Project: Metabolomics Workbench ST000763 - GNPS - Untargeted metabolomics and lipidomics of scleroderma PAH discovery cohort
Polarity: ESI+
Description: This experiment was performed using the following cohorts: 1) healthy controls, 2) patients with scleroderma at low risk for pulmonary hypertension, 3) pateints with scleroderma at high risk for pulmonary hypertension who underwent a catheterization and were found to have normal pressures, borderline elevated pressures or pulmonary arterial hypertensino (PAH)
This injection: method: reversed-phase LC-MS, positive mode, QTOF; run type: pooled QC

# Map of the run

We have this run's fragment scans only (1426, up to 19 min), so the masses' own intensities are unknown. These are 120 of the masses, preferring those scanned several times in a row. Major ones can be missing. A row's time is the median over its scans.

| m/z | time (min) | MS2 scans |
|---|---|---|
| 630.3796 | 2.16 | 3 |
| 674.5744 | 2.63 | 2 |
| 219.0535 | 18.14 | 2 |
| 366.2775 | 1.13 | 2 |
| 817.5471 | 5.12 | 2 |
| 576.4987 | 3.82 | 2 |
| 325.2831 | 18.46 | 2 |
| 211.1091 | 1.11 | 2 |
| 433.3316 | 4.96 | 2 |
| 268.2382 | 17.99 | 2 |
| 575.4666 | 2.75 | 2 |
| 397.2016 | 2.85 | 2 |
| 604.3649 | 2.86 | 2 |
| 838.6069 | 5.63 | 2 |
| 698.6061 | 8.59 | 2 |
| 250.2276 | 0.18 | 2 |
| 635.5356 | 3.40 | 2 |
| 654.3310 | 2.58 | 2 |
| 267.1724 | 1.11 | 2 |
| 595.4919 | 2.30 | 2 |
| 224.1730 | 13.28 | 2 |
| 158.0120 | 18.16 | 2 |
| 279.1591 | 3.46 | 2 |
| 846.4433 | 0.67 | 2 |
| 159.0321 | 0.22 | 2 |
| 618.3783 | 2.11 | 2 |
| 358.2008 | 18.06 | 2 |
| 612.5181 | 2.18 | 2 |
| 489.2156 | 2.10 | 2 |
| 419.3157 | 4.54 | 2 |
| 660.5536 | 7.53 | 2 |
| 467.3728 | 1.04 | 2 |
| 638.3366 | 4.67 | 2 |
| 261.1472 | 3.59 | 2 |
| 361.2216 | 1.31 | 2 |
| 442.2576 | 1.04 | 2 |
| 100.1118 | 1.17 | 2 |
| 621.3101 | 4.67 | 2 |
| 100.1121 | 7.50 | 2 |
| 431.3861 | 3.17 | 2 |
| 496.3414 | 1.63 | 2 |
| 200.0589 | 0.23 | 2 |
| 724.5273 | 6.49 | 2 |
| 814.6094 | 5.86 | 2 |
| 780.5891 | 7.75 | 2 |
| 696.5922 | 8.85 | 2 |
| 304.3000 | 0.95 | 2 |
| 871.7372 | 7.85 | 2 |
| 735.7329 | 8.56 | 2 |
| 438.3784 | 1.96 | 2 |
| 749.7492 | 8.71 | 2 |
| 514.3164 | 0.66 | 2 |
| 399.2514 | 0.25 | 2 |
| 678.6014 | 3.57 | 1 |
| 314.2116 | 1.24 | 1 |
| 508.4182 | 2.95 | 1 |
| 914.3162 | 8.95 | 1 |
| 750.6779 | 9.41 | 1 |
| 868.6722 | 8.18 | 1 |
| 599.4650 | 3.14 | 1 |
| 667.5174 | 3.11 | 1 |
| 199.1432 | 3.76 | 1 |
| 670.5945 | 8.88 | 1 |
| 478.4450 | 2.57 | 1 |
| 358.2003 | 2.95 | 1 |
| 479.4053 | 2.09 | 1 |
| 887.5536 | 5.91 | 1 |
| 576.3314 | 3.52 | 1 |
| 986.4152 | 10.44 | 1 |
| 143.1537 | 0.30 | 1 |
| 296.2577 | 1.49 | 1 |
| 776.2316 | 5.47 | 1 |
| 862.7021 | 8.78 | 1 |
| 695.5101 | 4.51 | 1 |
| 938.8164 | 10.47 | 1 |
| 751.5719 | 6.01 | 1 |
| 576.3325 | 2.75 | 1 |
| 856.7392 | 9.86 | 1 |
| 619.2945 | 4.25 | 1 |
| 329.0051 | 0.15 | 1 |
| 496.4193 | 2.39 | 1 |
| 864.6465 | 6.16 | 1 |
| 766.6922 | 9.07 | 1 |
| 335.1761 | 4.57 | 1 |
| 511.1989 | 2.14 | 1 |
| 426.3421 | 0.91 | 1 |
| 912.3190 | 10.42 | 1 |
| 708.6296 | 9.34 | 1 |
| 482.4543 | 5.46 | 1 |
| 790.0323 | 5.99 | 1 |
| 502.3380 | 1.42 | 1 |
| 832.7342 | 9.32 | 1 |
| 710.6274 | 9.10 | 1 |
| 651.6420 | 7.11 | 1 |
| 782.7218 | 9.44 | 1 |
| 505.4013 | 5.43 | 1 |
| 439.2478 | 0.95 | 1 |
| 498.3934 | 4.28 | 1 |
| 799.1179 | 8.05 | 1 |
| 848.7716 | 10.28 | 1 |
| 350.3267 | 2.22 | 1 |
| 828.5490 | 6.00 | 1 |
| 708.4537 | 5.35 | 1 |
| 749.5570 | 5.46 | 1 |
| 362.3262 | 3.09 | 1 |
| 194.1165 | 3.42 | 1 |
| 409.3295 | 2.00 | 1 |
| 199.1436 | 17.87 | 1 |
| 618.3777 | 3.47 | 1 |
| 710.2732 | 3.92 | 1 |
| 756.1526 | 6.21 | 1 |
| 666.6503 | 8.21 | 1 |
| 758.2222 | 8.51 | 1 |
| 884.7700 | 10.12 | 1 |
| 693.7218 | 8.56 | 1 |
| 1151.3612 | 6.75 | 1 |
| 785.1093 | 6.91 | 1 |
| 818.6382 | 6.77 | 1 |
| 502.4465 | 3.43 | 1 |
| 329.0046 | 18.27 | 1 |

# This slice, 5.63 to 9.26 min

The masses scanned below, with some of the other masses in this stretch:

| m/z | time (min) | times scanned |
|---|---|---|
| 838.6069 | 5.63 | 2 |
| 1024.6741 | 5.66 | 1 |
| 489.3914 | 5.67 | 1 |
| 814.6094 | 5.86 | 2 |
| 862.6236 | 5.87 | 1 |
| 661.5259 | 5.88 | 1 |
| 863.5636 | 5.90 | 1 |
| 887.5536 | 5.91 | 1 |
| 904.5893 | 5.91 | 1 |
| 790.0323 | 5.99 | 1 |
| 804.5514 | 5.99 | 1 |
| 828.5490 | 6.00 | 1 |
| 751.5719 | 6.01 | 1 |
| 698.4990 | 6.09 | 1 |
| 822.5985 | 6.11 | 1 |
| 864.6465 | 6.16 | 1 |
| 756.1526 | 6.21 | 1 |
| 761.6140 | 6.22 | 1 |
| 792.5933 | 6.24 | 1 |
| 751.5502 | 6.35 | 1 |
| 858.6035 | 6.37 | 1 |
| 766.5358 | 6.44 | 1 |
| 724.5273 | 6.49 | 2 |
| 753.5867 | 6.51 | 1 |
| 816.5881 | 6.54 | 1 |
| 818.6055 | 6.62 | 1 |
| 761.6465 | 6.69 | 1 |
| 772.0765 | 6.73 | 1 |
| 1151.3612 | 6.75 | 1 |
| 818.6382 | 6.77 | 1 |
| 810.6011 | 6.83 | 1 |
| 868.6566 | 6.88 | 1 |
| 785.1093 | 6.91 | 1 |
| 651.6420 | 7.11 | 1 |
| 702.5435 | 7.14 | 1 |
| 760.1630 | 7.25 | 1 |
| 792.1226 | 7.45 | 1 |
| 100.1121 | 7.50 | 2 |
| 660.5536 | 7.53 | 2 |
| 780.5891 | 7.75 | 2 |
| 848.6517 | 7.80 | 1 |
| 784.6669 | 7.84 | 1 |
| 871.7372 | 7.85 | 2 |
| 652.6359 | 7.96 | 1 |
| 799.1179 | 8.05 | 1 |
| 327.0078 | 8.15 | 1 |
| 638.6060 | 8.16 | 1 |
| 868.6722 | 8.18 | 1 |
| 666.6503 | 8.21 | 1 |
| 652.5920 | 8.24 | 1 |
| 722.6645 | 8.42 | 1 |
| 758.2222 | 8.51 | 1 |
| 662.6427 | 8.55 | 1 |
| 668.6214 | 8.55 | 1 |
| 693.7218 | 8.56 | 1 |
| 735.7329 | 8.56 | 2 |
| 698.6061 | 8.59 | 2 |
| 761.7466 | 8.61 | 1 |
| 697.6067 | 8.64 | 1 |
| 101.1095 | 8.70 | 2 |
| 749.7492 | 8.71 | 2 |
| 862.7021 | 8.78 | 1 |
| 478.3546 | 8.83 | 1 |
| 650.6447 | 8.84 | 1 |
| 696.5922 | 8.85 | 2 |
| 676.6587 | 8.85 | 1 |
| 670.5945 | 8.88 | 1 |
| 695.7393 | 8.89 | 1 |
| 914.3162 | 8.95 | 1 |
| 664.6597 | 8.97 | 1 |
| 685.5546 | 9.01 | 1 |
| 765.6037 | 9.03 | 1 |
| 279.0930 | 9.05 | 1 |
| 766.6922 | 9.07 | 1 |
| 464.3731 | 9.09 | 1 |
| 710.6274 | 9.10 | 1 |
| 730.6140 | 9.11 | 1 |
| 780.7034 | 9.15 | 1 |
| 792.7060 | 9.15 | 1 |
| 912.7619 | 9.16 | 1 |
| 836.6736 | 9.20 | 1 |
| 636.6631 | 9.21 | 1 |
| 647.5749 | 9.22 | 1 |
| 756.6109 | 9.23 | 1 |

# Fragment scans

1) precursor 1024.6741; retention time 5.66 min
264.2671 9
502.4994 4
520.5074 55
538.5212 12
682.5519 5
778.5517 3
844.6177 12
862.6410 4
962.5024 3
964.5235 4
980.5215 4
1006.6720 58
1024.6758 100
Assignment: Likely formula C52H97NO18 ([M+H]+, ion C52H98NO18+).
Assigned peaks: 1024.6758: C52H98NO18+ precursor; 1006.6720: C52H96NO17+ loss of H2O; 862.6410: C50H88NO10+; 844.6177: C46H86NO12+; 502.4994: C34H64NO+; 264.2671: C18H34N+
Candidates for C52H97NO18 [M+H]+, with the chance of each: CCCCCCCCCCCCCC=CC(O)C(COC1OC(CO)C(OC2OC(CO)C(OC3OC(CO)C(O)C(O)C3O)C(O)C2O)C(O)C1O)NC(=O)CCCCCCCCCCCCCCC: 27%; iGb3Cer d18:1/16:0, CCCCCCCCCCCCCC=CC(O)C(COC1OC(CO)C(OC2OC(CO)C(O)C(OC3OC(CO)C(O)C(O)C3O)C2O)C(O)C1O)NC(=O)CCCCCCCCCCCCCCC: 7%; CCCCCCCCCCCCCC=CC(O)C(COC1OC(COC2OC(COC3OC(CO)C(O)C(O)C3O)C(O)C(O)C2O)C(O)C(O)C1O)NC(=O)CCCCCCCCCCCCCCC: 4%; something else: 62%

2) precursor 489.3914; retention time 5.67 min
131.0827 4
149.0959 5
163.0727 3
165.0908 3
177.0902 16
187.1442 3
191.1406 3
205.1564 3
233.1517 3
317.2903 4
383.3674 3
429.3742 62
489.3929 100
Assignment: Ion formula C31H53O4+; adduct and structure open. This scan alone may not settle the call.
Assigned peaks: 489.3929: C31H53O4+ precursor; 429.3742: C29H49O2+ loss of C2H4O2; 383.3674: C28H47+; 177.0902: C11H13O2+; 165.0908: C10H13O2+; 149.0959: C10H13O+

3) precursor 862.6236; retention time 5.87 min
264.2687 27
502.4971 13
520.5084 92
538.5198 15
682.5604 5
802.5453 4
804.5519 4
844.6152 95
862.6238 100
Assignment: A weak lead: Hex2Cer 34:1;O2, C46H87NO13, [M+H]+.
Assigned peaks: 862.6238: C46H88NO13+ precursor; 844.6152: C46H86NO12+ loss of H2O; 804.5519: C42H78NO13+ loss of C4H10; 682.5604: C40H76NO7+; 538.5198: C34H68NO3+; 520.5084: C34H66NO2+; 502.4971: C34H64NO+; 264.2687: C18H34N+

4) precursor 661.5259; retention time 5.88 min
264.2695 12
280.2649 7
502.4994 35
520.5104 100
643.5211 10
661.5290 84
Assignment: Likely the lipid PE-Cer 34:1;O2 (C36H73N2O6P, [M+H]+).
Assigned peaks: 661.5290: C36H74N2O6P+ precursor; 643.5211: C36H72N2O5P+ loss of H2O; 520.5104: C34H66NO2+; 502.4994: C34H64NO+; 280.2649: C18H34NO+; 264.2695: C18H34N+

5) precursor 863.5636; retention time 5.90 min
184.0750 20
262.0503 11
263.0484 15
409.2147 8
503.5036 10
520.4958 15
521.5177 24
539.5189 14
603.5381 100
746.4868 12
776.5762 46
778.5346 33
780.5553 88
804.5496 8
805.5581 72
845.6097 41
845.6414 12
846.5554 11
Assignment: Likely formula C45H83O13P ([M+H]+, ion C45H84O13P+).
Assigned peaks: 805.5581: C43H82O11P+ loss of C2H2O2; 746.4868: C43H71O8P+•; 603.5381: C39H71O4+; 539.5189: C38H67O+

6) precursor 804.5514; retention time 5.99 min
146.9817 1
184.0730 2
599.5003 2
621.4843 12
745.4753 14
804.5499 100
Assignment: Likely formula C44H80NO8P ([M+Na]+, ion C44H80NNaO8P+). Class: Glycerophospholipids.
Assigned peaks: 804.5499: C44H80NNaO8P+ precursor; 745.4753: C41H71NaO8P+ loss of C3H9N; 146.9817: C2H5NaO4P+

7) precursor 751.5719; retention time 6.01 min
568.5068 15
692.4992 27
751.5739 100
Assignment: Lipid SM 36:2;O2 (C41H81N2O6P, [M+Na]+); chains and positions are not fixed.
Assigned peaks: 751.5739: C41H81N2NaO6P+ precursor; 692.4992: C38H72NNaO6P+ loss of C3H9N

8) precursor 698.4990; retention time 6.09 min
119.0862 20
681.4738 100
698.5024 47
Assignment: Ion formula probably C42H68NO7+.
Assigned peaks: 698.5024: C42H68NO7+ precursor; 681.4738: C42H65O7+ loss of NH3; 119.0862: C9H11+
Candidates for C42H64O7 [M+NH4]+, with the chance of each: CCCCCCCCCCCCCCCCCC(=O)OCC(O)C1OC(c2ccc(C)c(C)c2)OC2COC(c3ccc(C)c(C)c3)OC21: 14%; something else: 86%

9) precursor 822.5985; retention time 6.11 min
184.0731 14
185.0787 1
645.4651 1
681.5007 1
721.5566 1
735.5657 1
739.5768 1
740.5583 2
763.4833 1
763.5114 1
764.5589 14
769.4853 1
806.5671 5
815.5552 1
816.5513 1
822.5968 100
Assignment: Formula only (level 4): ion C47H85NO8P+; adduct uncertain.
Assigned peaks: 822.5968: C47H85NO8P+ precursor; 806.5671: C46H81NO8P+ loss of CH4; 764.5589: C44H79NO7P+ loss of C3H6O; 740.5583: C42H79NO7P+ loss of C5H6O; 735.5657: C44H80O6P+ loss of C3H5NO2; 645.4651: C39H66O5P+; 184.0731: C5H15NO4P+

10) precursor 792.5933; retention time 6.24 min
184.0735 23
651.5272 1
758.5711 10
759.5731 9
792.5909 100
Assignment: Ion formula probably C46H83NO7P+. This scan alone may not settle the call.
Assigned peaks: 792.5909: C46H83NO7P+ precursor; 184.0735: C5H15NO4P+

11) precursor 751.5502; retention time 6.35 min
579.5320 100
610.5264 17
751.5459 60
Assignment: Ion formula probably C40H80O10P+.
Assigned peaks: 751.5459: C40H80O10P+ precursor; 579.5320: C37H71O4+

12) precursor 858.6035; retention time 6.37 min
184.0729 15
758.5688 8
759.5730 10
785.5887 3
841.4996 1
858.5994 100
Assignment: phosphatidylcholine; PC 42:8; C50H84NO8P; [M+H]+.
Assigned peaks: 858.5994: C50H85NO8P+ precursor; 184.0729: C5H15NO4P+

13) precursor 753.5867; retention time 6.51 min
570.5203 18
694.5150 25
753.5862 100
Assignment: Likely the lipid SM 36:1;O2 (C41H83N2O6P, [M+Na]+).
Assigned peaks: 753.5862: C41H83N2NaO6P+ precursor; 694.5150: C38H74NNaO6P+ loss of C3H9N

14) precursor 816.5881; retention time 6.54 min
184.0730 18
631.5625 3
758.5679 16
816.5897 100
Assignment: Likely formula C48H82NO7P ([M+H]+, ion C48H83NO7P+). Class: Glycerophospholipids. This scan alone may not settle the call.
Assigned peaks: 816.5897: C48H83NO7P+ precursor; 631.5625: C41H75O4+; 184.0730: C5H15NO4P+

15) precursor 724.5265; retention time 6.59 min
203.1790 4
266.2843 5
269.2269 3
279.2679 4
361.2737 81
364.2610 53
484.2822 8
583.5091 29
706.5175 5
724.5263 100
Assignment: A weak lead: PE O-36:5, C41H74NO7P, [M+H]+.
Assigned peaks: 724.5263: C41H75NO7P+ precursor; 706.5175: C41H73NO6P+ loss of H2O; 583.5091: C39H67O3+; 484.2822: C25H43NO6P+; 361.2737: C23H37O3+; 279.2679: C19H35O+; 269.2269: C20H29+; 266.2843: C18H36N+; 203.1790: C15H23+

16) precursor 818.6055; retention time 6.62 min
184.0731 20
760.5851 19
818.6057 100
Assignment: A weak lead: PC O-40:7, C48H84NO7P, [M+H]+.
Assigned peaks: 818.6057: C48H85NO7P+ precursor; 184.0731: C5H15NO4P+

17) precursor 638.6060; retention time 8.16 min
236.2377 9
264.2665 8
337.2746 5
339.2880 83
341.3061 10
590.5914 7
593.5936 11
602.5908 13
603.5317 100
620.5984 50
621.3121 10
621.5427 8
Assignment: Ion formula probably C40H80NO4+.
Assigned peaks: 620.5984: C40H78NO3+ loss of H2O; 602.5908: C40H76NO2+ loss of 2 H2O; 590.5914: C39H76NO2+ loss of CH4O2; 341.3061: C21H41O3+; 339.2880: C21H39O3+; 337.2746: C21H37O3+; 236.2377: C16H30N+

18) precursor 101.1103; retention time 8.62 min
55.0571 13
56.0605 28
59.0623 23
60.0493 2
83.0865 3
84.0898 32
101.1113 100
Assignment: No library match. Formula: undetermined. Mass differences fit C3H6 to 59.0623.

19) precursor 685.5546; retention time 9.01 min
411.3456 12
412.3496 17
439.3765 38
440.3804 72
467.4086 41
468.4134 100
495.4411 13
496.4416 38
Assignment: Ion formula C45H74NaO3+; adduct and structure open. Another ion of the same compound would help confirm this. Much of the strong signal is not assigned to this ion.

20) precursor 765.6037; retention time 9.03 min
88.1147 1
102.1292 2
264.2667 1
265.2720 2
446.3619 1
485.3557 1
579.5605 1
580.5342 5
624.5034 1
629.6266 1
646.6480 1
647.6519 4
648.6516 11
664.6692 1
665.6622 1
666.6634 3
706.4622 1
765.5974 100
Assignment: Ion formula probably C47H82NaO6+. Another ion of the same compound would help confirm this.

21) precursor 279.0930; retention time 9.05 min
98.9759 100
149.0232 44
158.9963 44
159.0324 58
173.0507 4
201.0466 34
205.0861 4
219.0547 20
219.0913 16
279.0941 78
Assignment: Ion formula C18H16OP+; adduct and structure open. Much of the strong signal is not assigned to this ion.

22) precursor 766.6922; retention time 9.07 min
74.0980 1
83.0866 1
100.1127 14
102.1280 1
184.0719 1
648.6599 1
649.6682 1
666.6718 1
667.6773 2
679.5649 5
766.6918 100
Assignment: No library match. Formula: undetermined. By mass alone: 100.1127 C6H14N+, 83.0866 C6H11+.

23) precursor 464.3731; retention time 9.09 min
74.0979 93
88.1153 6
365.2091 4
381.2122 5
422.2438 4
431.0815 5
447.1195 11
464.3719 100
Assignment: Ion formula probably C28H50NO4+. This scan alone may not settle the call.

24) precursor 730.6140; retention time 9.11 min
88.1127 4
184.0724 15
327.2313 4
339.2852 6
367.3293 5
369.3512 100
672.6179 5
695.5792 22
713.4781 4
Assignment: Likely the lipid CE 22:6;O (C49H76O3, [M+NH4]+).
Assigned peaks: 695.5792: C49H75O2+ loss of H2O + NH3; 369.3512: C27H45+; 327.2313: C22H31O2+

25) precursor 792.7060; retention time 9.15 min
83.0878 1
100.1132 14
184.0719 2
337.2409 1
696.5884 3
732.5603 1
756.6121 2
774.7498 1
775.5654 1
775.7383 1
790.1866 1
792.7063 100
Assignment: Ion formula probably C49H94NO6+. This scan alone may not settle the call.
Assigned peaks: 792.7063: C49H94NO6+ precursor; 100.1132: C6H14N+

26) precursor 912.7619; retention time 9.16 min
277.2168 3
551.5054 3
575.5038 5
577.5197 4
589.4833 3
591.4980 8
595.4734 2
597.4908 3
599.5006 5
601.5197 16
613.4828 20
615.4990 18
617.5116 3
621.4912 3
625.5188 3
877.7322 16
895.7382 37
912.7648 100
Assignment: Ion formula probably C57H102NO7+.
Assigned peaks: 912.7648: C57H102NO7+ precursor; 895.7382: C57H99O7+ loss of NH3; 877.7322: C57H97O6+ loss of H2O + NH3; 625.5188: C41H69O4+; 617.5116: C39H69O5+; 615.4990: C39H67O5+; 613.4828: C39H65O5+; 601.5197: C39H69O4+; 599.5006: C39H67O4+; 597.4908: C39H65O4+; 595.4734: C39H63O4+; 591.4980: C37H67O5+; 589.4833: C37H65O5+; 577.5197: C37H69O4+; 575.5038: C37H67O4+; 551.5054: C35H67O4+; 277.2168: C18H29O2+

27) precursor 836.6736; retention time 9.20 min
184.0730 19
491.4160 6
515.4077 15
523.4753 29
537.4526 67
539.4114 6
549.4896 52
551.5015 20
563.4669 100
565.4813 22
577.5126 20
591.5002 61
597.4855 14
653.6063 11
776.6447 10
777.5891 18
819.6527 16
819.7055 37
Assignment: Ion formula probably C53H90NO6+.
Assigned peaks: 819.6527: C53H87O6+ loss of NH3; 597.4855: C39H65O4+; 591.5002: C37H67O5+; 565.4813: C35H65O5+; 563.4669: C35H63O5+; 551.5015: C35H67O4+; 549.4896: C35H65O4+; 539.4114: C35H55O4+; 537.4526: C33H61O5+; 515.4077: C33H55O4+

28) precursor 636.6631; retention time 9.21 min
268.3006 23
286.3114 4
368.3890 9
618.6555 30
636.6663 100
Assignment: Tentatively N-[(2S,3R)-3-hydroxyoctadecan-2-yl]tetracosanamide, CCCCCCCCCCCCCCCCCCCCCCCC(=O)NC(C)C(O)CCCCCCCCCCCCCCC or a related isomer (C42H85NO2, [M+H]+).
Assigned peaks: 636.6663: C42H86NO2+ precursor; 618.6555: C42H84NO+ loss of H2O; 368.3890: C24H50NO+; 286.3114: C18H40NO+; 268.3006: C18H38N+

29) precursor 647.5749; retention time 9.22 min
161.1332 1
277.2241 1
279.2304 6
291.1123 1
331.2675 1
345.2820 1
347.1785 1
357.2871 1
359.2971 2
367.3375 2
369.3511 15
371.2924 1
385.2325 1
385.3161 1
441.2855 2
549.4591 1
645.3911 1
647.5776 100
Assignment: Likely the lipid CE 18:3 (C45H74O2, [M+H]+).
Assigned peaks: 647.5776: C45H75O2+ precursor; 371.2924: C25H39O2+; 369.3511: C27H45+; 367.3375: C27H43+; 359.2971: C24H39O2+; 279.2304: C18H31O2+; 161.1332: C12H17+

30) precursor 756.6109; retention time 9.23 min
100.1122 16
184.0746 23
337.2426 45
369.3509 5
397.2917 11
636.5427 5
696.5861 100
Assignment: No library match. Formula: undetermined. Mass differences fit C2H4O2 to 696.5861. By mass alone: 100.1122 C6H14N+.

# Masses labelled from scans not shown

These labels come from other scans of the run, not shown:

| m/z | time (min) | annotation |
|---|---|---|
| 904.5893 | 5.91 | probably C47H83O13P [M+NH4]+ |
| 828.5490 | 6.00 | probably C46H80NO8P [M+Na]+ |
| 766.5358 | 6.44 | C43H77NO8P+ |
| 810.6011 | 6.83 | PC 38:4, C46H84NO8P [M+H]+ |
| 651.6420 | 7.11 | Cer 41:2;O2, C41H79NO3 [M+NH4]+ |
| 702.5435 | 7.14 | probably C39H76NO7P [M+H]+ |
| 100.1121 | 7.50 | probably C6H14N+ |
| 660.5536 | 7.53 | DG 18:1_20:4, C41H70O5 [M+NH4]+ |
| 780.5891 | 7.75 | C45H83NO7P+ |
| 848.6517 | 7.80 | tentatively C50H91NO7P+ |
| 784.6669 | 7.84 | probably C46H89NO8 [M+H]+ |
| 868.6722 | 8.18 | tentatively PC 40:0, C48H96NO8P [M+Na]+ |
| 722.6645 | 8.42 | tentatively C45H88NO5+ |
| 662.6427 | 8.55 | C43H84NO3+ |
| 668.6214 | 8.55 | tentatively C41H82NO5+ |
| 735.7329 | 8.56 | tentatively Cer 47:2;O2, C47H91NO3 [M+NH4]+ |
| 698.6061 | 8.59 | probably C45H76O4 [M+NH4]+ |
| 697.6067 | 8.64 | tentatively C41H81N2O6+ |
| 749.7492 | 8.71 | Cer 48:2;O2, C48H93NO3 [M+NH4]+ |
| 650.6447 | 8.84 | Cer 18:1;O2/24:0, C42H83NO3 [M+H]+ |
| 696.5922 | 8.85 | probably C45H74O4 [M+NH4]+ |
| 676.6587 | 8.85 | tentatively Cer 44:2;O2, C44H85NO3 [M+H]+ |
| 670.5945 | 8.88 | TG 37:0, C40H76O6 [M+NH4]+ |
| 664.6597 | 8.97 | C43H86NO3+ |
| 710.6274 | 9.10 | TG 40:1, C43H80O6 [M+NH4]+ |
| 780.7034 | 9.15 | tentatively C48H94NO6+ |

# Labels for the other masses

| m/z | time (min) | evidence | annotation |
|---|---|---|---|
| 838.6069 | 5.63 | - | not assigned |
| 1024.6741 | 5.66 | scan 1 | probably C52H97NO18 [M+H]+ |
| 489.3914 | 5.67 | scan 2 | probably C31H53O4+ |
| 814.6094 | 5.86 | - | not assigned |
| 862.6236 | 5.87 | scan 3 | tentatively Hex2Cer 34:1;O2, C46H87NO13 [M+H]+ |
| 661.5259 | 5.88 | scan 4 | likely PE-Cer 34:1;O2, C36H73N2O6P [M+H]+ |
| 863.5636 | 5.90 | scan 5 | probably C45H83O13P [M+H]+ |
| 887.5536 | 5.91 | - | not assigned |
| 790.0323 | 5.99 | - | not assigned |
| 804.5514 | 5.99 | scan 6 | probably C44H80NO8P [M+Na]+ |
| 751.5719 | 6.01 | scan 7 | SM 36:2;O2, C41H81N2O6P [M+Na]+ |
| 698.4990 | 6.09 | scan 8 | tentatively C42H68NO7+ |
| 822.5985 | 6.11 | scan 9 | C47H85NO8P+ |
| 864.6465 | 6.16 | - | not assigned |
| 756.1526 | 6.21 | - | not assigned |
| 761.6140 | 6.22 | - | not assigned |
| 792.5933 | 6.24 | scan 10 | tentatively C46H83NO7P+ |
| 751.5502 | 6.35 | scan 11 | tentatively C40H80O10P+ |
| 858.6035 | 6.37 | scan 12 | PC 42:8, C50H84NO8P [M+H]+ |
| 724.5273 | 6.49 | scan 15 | tentatively PE O-36:5, C41H74NO7P [M+H]+ |
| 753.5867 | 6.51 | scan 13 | likely SM 36:1;O2, C41H83N2O6P [M+Na]+ |
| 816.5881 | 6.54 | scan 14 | probably C48H82NO7P [M+H]+ |
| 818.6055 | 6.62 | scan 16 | tentatively PC O-40:7, C48H84NO7P [M+H]+ |
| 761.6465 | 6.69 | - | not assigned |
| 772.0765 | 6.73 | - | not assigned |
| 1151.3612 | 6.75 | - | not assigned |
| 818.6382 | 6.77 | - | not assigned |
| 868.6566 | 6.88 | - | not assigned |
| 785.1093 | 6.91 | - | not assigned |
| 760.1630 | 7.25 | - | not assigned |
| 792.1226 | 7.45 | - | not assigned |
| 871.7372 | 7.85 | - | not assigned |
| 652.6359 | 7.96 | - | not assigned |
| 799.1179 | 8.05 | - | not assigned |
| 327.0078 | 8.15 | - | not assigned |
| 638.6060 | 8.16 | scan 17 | tentatively C40H80NO4+ |
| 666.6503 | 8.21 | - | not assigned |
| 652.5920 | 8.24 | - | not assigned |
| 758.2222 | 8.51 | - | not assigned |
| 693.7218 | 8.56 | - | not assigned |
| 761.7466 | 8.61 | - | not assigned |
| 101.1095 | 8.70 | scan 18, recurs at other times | not assigned (perhaps background, or a peak's tail) |
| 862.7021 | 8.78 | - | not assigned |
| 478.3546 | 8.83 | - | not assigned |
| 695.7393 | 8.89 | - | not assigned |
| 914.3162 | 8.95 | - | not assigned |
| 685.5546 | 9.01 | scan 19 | probably C45H74NaO3+ (the spectrum may be mixed) |
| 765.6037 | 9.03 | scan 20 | tentatively C47H82NaO6+ |
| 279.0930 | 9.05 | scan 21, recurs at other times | probably C18H16OP+ (the spectrum may be mixed) (perhaps background, or a peak's tail) |
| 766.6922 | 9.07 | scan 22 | not assigned |
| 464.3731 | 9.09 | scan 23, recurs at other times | tentatively C28H50NO4+ (perhaps background, or a peak's tail) |
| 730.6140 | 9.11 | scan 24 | likely CE 22:6;O, C49H76O3 [M+NH4]+ |
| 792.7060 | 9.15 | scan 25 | tentatively C49H94NO6+ |
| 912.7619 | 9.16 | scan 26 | tentatively C57H102NO7+ |
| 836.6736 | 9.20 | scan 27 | tentatively C53H90NO6+ |
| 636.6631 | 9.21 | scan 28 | tentatively N-[(2S,3R)-3-hydroxyoctadecan-2-yl]tetracosanamide or an isomer, C42H85NO2 [M+H]+ |
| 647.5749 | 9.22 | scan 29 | likely CE 18:3, C45H74O2 [M+H]+ |
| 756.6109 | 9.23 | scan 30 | not assigned |